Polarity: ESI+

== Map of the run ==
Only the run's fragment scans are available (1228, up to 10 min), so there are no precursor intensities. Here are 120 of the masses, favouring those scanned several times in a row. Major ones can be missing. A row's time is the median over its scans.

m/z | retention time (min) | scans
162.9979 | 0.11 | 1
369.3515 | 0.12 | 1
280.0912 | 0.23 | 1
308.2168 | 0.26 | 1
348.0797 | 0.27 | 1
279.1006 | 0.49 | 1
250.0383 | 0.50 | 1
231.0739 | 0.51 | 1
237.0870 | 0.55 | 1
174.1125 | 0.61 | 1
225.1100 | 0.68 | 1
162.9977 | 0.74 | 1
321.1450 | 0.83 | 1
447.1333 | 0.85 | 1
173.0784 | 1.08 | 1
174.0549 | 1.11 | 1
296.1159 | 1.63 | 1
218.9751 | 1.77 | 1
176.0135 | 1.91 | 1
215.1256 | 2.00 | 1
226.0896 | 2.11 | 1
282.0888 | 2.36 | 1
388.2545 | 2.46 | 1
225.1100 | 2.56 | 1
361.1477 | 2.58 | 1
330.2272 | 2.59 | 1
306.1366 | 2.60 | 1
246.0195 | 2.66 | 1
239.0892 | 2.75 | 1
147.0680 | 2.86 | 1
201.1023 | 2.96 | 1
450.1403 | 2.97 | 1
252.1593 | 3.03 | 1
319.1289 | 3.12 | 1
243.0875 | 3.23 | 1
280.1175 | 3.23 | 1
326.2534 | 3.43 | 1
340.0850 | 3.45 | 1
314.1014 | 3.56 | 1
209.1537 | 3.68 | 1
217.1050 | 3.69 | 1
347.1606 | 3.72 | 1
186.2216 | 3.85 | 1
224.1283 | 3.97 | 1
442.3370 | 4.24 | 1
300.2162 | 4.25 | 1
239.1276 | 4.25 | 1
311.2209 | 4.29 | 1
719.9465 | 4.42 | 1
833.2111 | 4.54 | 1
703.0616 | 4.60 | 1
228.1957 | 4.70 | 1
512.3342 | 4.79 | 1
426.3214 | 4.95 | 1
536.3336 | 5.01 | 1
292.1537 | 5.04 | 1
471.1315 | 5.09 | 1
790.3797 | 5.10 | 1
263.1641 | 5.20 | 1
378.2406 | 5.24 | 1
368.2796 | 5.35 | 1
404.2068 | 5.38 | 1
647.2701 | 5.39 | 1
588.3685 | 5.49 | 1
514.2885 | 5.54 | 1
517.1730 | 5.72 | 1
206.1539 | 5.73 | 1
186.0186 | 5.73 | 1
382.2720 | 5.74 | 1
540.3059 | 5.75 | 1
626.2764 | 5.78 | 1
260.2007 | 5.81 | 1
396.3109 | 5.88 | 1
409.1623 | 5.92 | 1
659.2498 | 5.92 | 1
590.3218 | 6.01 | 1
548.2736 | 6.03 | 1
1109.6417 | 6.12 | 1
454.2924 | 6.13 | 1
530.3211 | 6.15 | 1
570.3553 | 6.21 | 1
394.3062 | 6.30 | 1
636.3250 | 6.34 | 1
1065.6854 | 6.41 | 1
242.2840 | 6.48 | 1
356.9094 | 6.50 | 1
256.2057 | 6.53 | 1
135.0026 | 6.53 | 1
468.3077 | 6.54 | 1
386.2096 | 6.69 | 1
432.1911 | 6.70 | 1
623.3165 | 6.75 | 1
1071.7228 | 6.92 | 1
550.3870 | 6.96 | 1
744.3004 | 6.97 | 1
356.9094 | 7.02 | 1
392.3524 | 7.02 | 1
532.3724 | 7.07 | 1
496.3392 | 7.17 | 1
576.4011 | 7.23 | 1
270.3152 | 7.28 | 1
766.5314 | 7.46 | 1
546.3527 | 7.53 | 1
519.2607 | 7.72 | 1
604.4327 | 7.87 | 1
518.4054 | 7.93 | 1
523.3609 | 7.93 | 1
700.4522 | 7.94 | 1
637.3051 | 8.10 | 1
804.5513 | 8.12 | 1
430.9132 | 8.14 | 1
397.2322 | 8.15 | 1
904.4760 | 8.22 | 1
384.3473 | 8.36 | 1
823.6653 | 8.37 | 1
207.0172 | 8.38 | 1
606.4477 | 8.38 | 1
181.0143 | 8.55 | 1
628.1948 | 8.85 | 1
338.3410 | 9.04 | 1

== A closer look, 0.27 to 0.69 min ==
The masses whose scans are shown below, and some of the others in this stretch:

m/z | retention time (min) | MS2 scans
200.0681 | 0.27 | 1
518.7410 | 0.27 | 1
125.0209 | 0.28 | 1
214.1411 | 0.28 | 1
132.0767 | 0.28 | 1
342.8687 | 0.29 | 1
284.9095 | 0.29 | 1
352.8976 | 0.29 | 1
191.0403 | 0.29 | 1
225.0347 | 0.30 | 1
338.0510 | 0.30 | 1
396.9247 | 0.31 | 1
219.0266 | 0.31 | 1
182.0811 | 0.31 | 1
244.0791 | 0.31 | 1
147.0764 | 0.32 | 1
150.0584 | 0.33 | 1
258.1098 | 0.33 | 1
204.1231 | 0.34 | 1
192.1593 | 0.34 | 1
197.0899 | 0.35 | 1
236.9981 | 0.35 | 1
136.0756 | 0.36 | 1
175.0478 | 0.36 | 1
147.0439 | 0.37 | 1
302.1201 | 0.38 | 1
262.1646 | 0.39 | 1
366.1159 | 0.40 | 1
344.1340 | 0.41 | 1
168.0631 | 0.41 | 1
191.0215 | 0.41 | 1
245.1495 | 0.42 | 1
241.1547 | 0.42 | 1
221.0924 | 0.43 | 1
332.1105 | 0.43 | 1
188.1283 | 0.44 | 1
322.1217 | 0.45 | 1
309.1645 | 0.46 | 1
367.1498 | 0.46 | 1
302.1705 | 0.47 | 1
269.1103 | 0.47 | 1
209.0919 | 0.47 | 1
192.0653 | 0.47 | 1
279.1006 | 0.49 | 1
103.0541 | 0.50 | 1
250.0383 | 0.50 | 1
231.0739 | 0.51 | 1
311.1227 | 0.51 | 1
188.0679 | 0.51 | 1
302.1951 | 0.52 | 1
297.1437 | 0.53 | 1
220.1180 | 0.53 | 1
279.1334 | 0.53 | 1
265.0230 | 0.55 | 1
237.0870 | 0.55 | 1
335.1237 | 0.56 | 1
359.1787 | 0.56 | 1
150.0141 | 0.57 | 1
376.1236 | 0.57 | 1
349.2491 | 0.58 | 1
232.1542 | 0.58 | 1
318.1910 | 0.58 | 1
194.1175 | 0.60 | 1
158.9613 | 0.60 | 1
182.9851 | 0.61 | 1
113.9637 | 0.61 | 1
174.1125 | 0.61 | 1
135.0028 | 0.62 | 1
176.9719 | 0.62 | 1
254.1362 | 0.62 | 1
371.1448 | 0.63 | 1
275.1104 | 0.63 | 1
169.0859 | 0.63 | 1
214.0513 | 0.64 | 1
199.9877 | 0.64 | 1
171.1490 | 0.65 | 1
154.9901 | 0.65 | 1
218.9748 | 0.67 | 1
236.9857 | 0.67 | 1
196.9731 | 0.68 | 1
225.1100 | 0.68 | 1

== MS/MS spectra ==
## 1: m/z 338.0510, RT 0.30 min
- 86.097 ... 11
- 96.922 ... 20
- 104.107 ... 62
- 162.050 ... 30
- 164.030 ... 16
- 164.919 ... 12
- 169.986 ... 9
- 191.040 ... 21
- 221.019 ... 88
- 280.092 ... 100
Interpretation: Low-mass fragments fit 104.107 C5H14NO+, 86.097 C5H12N+. Possible markers: 104.107 (choline). No confident formula. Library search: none.

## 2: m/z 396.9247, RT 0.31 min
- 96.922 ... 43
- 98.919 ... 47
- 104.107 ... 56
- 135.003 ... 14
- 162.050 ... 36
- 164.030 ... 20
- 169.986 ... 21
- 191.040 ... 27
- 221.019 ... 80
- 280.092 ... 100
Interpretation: Low-mass fragments fit 104.107 C5H14NO+. Possible markers: 104.107 (choline). No confident formula. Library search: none.

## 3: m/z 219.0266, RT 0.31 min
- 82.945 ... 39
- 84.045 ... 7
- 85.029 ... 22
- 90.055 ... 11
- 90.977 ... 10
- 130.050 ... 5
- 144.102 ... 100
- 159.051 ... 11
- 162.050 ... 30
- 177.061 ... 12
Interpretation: Low-mass fragments fit 90.055 C3H8NO2+, 85.029 C4H5O2+, 84.045 C4H6NO+. No confident formula. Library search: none.

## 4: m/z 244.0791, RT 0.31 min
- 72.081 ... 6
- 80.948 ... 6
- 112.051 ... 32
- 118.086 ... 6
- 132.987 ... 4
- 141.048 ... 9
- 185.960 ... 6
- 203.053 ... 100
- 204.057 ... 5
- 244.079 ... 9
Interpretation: Ion C8H15NNaO6+, likely [M+Na]+ of C8H15NO6; structure open. Likely class: Organooxygen compounds. This scan alone may not settle the call.
Peaks: 244.079: C8H15NNaO6+ precursor; 203.053: C6H12NaO6+ (loss of C2H3N); 118.086: C5H12NO2+ (loss of C3H3NaO4); 72.081: C4H10N+ (loss of C4H5NaO6)
Candidates for C8H15NO6 [M+Na]+, with the chance of each: N-acetylglucosamine, CC(=O)NC1C(O)OC(CO)C(O)C1O (0.05); N#CCC(O)C(O)C(O)C(O)C(O)CO (in silico) (0.04); N-Acetyl-D-Mannosamine, CC(=O)NC(C=O)C(O)C(O)C(O)CO (0.04); 2-ethanimidoyl-6-(hydroxymethyl)oxane-2,3,4,5-tetrol, CC(=N)C1(O)OC(CO)C(O)C(O)C1O (0.03); none of these (0.84)

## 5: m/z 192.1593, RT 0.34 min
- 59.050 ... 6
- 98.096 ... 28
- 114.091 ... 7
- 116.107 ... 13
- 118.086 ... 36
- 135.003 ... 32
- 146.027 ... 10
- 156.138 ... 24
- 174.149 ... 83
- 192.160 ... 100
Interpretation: [M+H]+ of C9H21NO3; best candidate, uncertain: Triisopropanolamine, CC(O)CN(CC(C)O)CC(C)O.
Peaks: 192.160: C9H22NO3+ precursor; 174.149: C9H20NO2+ (loss of H2O); 156.138: C9H18NO+ (loss of 2 H2O); 118.086: C5H12NO2+ (loss of C4H10O); 116.107: C6H14NO+ (loss of C3H8O2); 114.091: C6H12NO+; 98.096: C6H12N+; 59.050: C3H7O+ (loss of C6H15NO2)
Candidates for C9H21NO3 [M+H]+, with the chance of each: Triisopropanolamine, CC(O)CN(CC(C)O)CC(C)O (0.58); none of these (0.42)

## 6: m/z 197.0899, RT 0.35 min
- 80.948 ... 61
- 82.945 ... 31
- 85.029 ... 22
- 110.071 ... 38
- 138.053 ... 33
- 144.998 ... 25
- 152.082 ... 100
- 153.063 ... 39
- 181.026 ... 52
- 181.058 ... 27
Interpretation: Tentative composition C7H14N2NaO3+. This ion alone may not settle the call.

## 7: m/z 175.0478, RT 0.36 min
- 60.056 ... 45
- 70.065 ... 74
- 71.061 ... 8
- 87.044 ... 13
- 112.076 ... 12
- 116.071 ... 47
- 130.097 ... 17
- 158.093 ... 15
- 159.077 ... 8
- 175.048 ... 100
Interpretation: Ion formula C7H8N2NaO2+; adduct and structure open. This ion alone may not settle the call.

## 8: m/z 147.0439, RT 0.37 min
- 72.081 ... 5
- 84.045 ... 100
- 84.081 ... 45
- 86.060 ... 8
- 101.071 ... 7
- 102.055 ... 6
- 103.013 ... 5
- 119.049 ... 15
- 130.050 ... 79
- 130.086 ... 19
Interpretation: Neutral losses: CO to 119.049. Low-mass fragments fit 86.060 C4H8NO+, 84.081 C5H10N+, 84.045 C4H6NO+, 72.081 C4H10N+. Possible markers: 84.081 (lysine or pipecolate immonium), 84.045 (glutamate or glutamine fragment). No confident formula. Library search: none.

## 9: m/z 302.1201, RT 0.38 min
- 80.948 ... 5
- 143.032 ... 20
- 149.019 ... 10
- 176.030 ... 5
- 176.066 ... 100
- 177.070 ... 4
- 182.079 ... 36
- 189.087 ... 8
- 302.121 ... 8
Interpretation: Tentative composition C11H21NNaO7+.

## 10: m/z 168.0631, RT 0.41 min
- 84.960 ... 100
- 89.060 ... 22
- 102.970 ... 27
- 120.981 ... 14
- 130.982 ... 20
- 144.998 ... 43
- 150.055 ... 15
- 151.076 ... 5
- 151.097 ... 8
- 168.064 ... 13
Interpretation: Ion formula C6H11NNaO3+; adduct and structure open. This ion alone may not settle the call. Much of the strong signal is not assigned to this ion.

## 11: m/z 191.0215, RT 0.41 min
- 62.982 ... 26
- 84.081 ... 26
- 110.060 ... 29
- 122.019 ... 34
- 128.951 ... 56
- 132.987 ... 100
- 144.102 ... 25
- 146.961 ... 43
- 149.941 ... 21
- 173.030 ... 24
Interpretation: Low-mass fragments fit 110.060 C6H8NO+. No confident formula. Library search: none.

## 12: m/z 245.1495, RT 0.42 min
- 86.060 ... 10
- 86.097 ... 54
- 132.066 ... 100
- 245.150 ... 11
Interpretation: Likely CC(C)CC(N)C(=O)N1CC(O)CC1C(=O)O or a close isomer (C11H20N2O4, [M+H]+). Likely class: Carboxylic acids and derivatives.
Peaks: 245.150: C11H21N2O4+ precursor; 132.066: C5H10NO3+ (loss of C6H11NO); 86.097: C5H12N+ (loss of C6H9NO4); 86.060: C4H8NO+ (loss of C7H13NO3)

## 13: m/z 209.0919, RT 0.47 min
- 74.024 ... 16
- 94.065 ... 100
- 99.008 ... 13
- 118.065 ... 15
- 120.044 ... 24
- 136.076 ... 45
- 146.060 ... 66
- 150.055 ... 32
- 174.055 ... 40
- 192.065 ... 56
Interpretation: Putatively Kynurenine (C10H12N2O3, [M+H]+): Nc1ccccc1C(=O)CC(N)C(=O)O. (Organic oxygen compounds > Organooxygen compounds).
Peaks: 192.065: C10H10NO3+ (loss of NH3); 174.055: C10H8NO2+ (loss of H2O + NH3); 150.055: C8H8NO2+ (loss of C2H5NO); 146.060: C9H8NO+ (loss of CH5NO2); 136.076: C8H10NO+ (loss of C2H3NO2); 120.044: C7H6NO+ (loss of C3H7NO2); 118.065: C8H8N+ (loss of C2H5NO3); 99.008: C4H3O3+ (loss of C6H10N2); 94.065: C6H8N+ (loss of C4H5NO3); 74.024: C2H4NO2+ (loss of C8H9NO)

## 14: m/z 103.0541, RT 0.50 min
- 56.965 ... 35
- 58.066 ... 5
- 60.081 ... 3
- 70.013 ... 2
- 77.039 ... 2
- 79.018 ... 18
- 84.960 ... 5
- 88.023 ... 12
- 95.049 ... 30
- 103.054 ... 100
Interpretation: Tentative composition C8H7+. May be an in-source fragment.

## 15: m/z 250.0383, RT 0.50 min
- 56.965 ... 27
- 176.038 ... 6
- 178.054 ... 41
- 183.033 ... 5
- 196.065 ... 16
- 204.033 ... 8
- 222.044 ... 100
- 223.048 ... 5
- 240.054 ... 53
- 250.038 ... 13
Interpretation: Probably not a sample metabolite as such: calcium adduct ion, CaC10H12NO4+.

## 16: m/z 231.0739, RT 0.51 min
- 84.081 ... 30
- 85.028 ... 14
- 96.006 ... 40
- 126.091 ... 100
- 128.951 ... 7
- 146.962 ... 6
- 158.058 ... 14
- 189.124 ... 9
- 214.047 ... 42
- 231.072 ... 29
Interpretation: Comes out with scan 13, and together they fit one molecule, C10H12N2O3, as [M+H]+ there and [M+Na]+ here. [M+Na]+ of C10H12N2O3, probably Kynurenine, Nc1ccccc1C(=O)CC(N)C(=O)O. Likely class: Organooxygen compounds.
Peaks: 231.072: C10H12N2NaO3+ precursor; 214.047: C10H9NNaO3+ (loss of NH3); 158.058: C8H9NNaO+ (loss of C2H3NO2); 126.091: C7H12NO+ (loss of C3NNaO2); 96.006: C2H3NNaO2+ (loss of C8H9NO); 85.028: C4H5O2+ (loss of C6H7N2NaO); 84.081: C5H10N+ (loss of C5H2NNaO3)
Candidates for C10H12N2O3 [M+Na]+, with the chance of each: Kynurenine, Nc1ccccc1C(=O)CC(N)C(=O)O (0.84); none of these (0.16)

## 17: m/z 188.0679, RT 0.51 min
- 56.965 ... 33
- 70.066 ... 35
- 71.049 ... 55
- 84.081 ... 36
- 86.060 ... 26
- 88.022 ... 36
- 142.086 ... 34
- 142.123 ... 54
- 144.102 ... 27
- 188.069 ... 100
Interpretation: Ion formula C9H11NNaO2+; adduct and structure open. This ion alone may not settle the call.

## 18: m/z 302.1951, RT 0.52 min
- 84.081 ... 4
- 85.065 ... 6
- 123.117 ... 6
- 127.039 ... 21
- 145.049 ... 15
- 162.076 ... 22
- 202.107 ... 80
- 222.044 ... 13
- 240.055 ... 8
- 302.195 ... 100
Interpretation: [M+H]+ of C15H27NO5; best candidate, uncertain: CC1(C)CC(O)CC(C)(C)N1CCOC(=O)CCC(=O)O. This scan alone may not settle the call.
Peaks: 302.195: C15H28NO5+ precursor; 202.107: C9H16NO4+ (loss of C6H12O); 162.076: C6H12NO4+ (loss of C9H16O); 145.049: C6H9O4+ (loss of C9H19NO); 127.039: C6H7O3+ (loss of C9H21NO2); 123.117: C9H15+ (loss of C6H13NO5); 85.065: C5H9O+; 84.081: C5H10N+
Candidates for C15H27NO5 [M+H]+, with the chance of each: CC1(C)CC(O)CC(C)(C)N1CCOC(=O)CCC(=O)O (0.57); none of these (0.43)

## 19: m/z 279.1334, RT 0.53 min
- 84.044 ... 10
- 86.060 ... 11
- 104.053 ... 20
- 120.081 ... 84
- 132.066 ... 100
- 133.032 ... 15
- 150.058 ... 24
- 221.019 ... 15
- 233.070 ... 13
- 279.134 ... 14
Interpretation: Likely NC(Cc1ccccc1)C(=O)N1CC(O)CC1C(=O)O or a close isomer (C14H18N2O4, [M+H]+). Likely class: Carboxylic acids and derivatives.
Peaks: 279.134: C14H19N2O4+ precursor; 132.066: C5H10NO3+ (loss of C9H9NO); 120.081: C8H10N+ (loss of C6H9NO4); 86.060: C4H8NO+ (loss of C10H11NO3); 84.044: C4H6NO+ (loss of C10H13NO3)

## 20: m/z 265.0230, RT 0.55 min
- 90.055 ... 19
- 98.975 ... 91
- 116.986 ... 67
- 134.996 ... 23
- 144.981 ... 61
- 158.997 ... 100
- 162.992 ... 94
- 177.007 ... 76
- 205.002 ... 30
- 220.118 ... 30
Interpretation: Probably not a sample metabolite as such: calcium adduct ion, CaC7H13O8+. This scan alone may not settle the call.

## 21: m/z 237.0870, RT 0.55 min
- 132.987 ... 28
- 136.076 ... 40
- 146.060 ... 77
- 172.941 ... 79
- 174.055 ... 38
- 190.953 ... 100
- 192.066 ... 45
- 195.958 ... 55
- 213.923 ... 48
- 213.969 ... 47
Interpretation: Tentative composition C11H13N2O4+. Much of the strong signal is not assigned to this ion.

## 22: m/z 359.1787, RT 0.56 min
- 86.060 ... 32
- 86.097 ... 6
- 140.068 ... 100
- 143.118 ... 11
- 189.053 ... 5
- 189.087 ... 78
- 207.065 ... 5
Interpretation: Low-mass fragments fit 143.118 C7H15N2O+, 86.097 C5H12N+, 86.060 C4H8NO+. No confident formula. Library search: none.

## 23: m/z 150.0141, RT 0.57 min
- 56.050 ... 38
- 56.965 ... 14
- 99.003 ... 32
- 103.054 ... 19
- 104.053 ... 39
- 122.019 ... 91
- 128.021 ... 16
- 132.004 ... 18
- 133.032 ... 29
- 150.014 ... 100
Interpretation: Neutral losses: H2O to 132.004, CO to 122.019. No confident formula. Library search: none.

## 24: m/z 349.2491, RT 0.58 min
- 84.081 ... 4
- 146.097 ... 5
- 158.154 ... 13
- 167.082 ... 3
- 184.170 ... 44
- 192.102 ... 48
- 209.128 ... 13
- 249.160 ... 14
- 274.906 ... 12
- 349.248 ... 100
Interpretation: Ion C20H33N2O3+, likely [M+H]+ of C20H32N2O3; structure open.
Peaks: 349.248: C20H33N2O3+ precursor; 249.160: C14H21N2O2+ (loss of C6H12O); 209.128: C11H17N2O2+ (loss of C9H16O); 192.102: C11H14NO2+ (loss of C9H19NO); 184.170: C11H22NO+ (loss of C9H11NO2); 167.082: C8H11N2O2+ (loss of C12H22O); 158.154: C9H20NO+ (loss of C11H13NO2); 146.097: C10H12N+; 84.081: C5H10N+
Candidates for C20H32N2O3 [M+H]+, with the chance of each: CC1(C)CC(O)CC(C)(C)N1CCNC(Cc1ccccc1)C(=O)O (in silico) (0.22); none of these (0.78)

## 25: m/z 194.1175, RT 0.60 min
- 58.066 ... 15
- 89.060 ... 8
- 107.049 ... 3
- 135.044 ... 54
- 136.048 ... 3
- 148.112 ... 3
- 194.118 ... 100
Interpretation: [M]+ of C11H16NO2; best candidate, uncertain: (4-carboxyphenyl)methyl-trimethylazanium, C[N+](C)(C)Cc1ccc(C(=O)O)cc1.
Peaks: 194.118: C11H16NO2+ precursor; 148.112: C10H14N+ (loss of CH2O2); 135.044: C8H7O2+ (loss of C3H9N); 107.049: C7H7O+ (loss of C4H9NO); 58.066: C3H8N+ (loss of C8H8O2)
Candidates for C11H16NO2 [M]+, with the chance of each: (4-carboxyphenyl)methyl-trimethylazanium, C[N+](C)(C)Cc1ccc(C(=O)O)cc1 (0.56); (3-carboxyphenyl)methyl-trimethylazanium, C[N+](C)(C)Cc1cccc(C(=O)O)c1 (0.06); none of these (0.38)

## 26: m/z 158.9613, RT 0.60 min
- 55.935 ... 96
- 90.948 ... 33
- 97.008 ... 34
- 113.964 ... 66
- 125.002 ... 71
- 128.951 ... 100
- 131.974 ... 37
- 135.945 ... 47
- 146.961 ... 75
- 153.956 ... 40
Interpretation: Likely salt cluster ion.

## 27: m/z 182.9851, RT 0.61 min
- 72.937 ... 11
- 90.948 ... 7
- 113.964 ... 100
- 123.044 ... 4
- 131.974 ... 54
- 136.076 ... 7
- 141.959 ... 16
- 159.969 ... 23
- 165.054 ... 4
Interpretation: Likely inorganic or metal-containing ion.

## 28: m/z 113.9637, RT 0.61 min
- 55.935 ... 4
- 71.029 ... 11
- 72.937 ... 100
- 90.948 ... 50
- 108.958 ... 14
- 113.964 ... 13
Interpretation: Probably not a sample metabolite as such: iron adduct ion, FeC2H4NO+.

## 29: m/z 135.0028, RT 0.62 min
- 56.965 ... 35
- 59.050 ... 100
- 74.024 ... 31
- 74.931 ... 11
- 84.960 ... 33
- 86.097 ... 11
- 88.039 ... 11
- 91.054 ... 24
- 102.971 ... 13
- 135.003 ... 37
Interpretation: No confident formula. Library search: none.

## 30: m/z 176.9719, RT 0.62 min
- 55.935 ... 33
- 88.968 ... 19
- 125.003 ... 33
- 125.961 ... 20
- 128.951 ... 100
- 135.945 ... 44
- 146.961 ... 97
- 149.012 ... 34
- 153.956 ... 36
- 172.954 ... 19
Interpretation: Likely inorganic or metal-containing ion.

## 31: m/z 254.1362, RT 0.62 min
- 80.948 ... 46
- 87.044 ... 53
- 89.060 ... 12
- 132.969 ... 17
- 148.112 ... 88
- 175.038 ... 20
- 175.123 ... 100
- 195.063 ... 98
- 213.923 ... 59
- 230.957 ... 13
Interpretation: Ion formula C11H21NNaO4+; adduct and structure open. This scan alone may not settle the call.

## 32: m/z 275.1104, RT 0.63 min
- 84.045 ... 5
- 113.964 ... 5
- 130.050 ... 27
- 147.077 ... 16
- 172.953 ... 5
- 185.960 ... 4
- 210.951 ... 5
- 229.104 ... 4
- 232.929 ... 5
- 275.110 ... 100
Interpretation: Neutral losses: CH2O2 to 229.104. Low-mass fragments fit 147.077 C5H11N2O3+, 130.050 C5H8NO3+, 84.045 C4H6NO+. Possible markers: 84.045 (glutamate or glutamine fragment). No confident formula. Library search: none.

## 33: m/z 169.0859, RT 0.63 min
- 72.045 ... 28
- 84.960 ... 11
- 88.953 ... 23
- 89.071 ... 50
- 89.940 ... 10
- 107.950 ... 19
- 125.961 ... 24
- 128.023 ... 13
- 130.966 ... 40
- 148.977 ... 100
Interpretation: Tentative composition C9H13O3+. This scan alone may not settle the call. Much of the strong signal is not assigned to this ion.

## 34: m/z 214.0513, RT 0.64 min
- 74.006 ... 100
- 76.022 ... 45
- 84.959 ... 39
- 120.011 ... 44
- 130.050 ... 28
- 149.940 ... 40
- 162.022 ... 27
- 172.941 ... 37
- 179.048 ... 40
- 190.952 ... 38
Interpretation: Tentative composition C7H13NNaO3S+. This ion alone may not settle the call.
Peaks: 162.022: C5H8NO3S+ (loss of C2H5Na); 130.050: C5H8NO3+ (loss of C2H5NaS); 120.011: C3H6NO2S+ (loss of C4H7NaO); 76.022: C2H6NS+ (loss of C5H7NaO3); 74.006: C2H4NS+ (loss of C5H9NaO3)

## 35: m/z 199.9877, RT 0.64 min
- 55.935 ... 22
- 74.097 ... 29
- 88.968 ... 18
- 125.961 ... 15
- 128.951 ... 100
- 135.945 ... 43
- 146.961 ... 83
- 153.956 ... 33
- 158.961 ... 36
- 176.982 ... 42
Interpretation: Likely inorganic or metal-containing ion.

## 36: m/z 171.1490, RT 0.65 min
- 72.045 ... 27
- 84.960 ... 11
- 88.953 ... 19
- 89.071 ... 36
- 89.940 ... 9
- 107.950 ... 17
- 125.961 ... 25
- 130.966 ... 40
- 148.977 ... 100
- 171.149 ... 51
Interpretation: Tentative composition C9H19N2O+. Much of the strong signal is not assigned to this ion.

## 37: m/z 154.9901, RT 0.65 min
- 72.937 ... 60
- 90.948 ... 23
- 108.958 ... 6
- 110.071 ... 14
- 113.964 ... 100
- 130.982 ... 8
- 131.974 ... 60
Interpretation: Likely inorganic or metal-containing ion.

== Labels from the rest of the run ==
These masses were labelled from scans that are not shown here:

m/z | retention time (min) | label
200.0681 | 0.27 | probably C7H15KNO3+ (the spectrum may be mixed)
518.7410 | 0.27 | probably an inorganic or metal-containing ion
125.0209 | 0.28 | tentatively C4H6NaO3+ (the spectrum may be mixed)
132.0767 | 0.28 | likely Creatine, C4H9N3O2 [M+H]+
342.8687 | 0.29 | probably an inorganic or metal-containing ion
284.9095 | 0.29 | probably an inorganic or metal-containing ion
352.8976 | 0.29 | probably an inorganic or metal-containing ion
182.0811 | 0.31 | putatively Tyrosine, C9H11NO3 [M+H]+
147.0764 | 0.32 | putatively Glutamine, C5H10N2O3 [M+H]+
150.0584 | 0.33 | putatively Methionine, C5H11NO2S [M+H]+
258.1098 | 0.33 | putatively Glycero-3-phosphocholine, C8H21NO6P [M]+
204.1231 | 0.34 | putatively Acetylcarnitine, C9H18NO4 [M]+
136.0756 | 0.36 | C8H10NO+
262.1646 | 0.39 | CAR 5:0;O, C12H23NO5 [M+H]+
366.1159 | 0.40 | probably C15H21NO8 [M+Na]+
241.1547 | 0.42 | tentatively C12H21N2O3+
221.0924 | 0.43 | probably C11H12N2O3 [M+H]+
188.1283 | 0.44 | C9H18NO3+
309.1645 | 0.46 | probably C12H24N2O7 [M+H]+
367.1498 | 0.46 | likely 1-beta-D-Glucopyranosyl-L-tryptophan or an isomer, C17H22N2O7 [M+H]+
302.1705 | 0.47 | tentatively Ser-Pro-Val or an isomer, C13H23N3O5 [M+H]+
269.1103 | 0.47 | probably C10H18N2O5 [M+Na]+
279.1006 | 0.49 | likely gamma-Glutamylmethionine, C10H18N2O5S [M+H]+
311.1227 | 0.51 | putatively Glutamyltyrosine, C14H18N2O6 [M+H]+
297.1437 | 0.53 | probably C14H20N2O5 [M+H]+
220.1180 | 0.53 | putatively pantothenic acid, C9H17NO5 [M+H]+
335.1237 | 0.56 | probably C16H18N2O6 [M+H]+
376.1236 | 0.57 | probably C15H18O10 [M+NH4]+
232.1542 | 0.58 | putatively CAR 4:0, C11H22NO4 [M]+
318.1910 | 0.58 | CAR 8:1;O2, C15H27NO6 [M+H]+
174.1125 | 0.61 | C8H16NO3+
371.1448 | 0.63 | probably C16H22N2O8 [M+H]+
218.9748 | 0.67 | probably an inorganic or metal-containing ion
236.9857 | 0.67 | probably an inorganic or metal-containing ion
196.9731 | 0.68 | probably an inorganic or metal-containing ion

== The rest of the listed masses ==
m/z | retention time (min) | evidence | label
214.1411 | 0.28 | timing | probably [M+Na]+ of the molecule that gives 192.1593 (tentatively Triisopropanolamine), usually a lab contaminant
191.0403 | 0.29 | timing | probably [M+2Na-H]+ of the molecule that gives 147.0764 (putatively Glutamine)
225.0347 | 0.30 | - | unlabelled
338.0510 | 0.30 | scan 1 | unlabelled
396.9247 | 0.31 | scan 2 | unlabelled
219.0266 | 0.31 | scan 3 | unlabelled
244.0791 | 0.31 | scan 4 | probably C8H15NO6 [M+Na]+
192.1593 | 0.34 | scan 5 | tentatively Triisopropanolamine, C9H21NO3 [M+H]+, usually a lab contaminant
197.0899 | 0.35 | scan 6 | tentatively C7H14N2NaO3+
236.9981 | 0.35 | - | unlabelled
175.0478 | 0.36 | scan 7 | probably C7H8N2NaO2+
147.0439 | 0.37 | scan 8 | unlabelled
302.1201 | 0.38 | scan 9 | tentatively C11H21NNaO7+
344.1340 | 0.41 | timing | probably [M+H]+ of the molecule that gives 366.1159 (C15H21NO8)
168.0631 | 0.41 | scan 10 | probably C6H11NNaO3+ (the spectrum may be mixed)
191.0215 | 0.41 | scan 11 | unlabelled
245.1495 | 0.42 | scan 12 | likely CC(C)CC(N)C(=O)N1CC(O)CC1C(=O)O or an isomer, C11H20N2O4 [M+H]+
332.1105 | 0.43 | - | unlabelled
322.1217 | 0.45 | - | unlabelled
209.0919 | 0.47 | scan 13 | putatively Kynurenine, C10H12N2O3 [M+H]+
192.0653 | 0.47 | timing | probably [M+H-NH3]+ of the molecule that gives 209.0919 (putatively Kynurenine)
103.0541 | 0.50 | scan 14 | tentatively C8H7+
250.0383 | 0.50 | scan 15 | probably a calcium adduct ion
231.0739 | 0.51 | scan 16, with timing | probably [M+Na]+ of the molecule that gives 209.0919 (putatively Kynurenine)
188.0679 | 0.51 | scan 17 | probably C9H11NNaO2+
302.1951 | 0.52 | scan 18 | tentatively CC1(C)CC(O)CC(C)(C)N1CCOC(=O)CCC(=O)O, C15H27NO5 [M+H]+, usually a lab contaminant
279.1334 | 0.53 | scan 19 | likely NC(Cc1ccccc1)C(=O)N1CC(O)CC1C(=O)O or an isomer, C14H18N2O4 [M+H]+
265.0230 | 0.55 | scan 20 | probably a calcium adduct ion
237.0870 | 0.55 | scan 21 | tentatively C11H13N2O4+ (the spectrum may be mixed)
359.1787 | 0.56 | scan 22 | unlabelled
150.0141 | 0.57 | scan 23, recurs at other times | unlabelled (perhaps background, or a peak's tail)
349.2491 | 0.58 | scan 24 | probably C20H32N2O3 [M+H]+
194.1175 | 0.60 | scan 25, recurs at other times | tentatively (4-carboxyphenyl)methyl-trimethylazanium, C11H16NO2 [M]+, usually a lab contaminant (perhaps background, or a peak's tail)
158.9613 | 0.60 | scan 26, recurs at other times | probably a salt cluster ion (perhaps background, or a peak's tail)
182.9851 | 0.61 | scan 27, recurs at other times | probably an inorganic or metal-containing ion (perhaps background, or a peak's tail)
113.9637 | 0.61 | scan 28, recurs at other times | probably an iron adduct ion (perhaps background, or a peak's tail)
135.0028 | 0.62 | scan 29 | unlabelled
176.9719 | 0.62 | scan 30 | probably an inorganic or metal-containing ion
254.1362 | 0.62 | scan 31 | probably C11H21NNaO4+
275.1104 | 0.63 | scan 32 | unlabelled
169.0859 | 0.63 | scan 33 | tentatively C9H13O3+ (the spectrum may be mixed)
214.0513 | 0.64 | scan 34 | tentatively C7H13NNaO3S+
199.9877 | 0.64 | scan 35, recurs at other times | probably an inorganic or metal-containing ion (perhaps background, or a peak's tail)
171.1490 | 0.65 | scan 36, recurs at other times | tentatively C9H19N2O+ (the spectrum may be mixed) (perhaps background, or a peak's tail)
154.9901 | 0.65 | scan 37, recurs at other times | probably an inorganic or metal-containing ion (perhaps background, or a peak's tail)
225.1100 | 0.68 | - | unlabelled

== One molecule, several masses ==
- At 0.32 min, 2 masses probably come from one molecule, putatively Glutamine (C5H10N2O3): 147.0764 [M+H]+ and 191.0403 [M+2Na-H]+.
- At 0.34 min, 2 masses probably come from one molecule, tentatively Triisopropanolamine (C9H21NO3), usually a lab contaminant: 192.1593 [M+H]+ and 214.1411 [M+Na]+.
- At 0.40 min, 2 masses probably come from one molecule, C15H21NO8: 366.1159 [M+Na]+ and 344.1340 [M+H]+.
- At 0.47 min, 3 masses probably come from one molecule, putatively Kynurenine (C10H12N2O3): 209.0919 [M+H]+, 231.0739 [M+Na]+ and 192.0653 [M+H-NH3]+.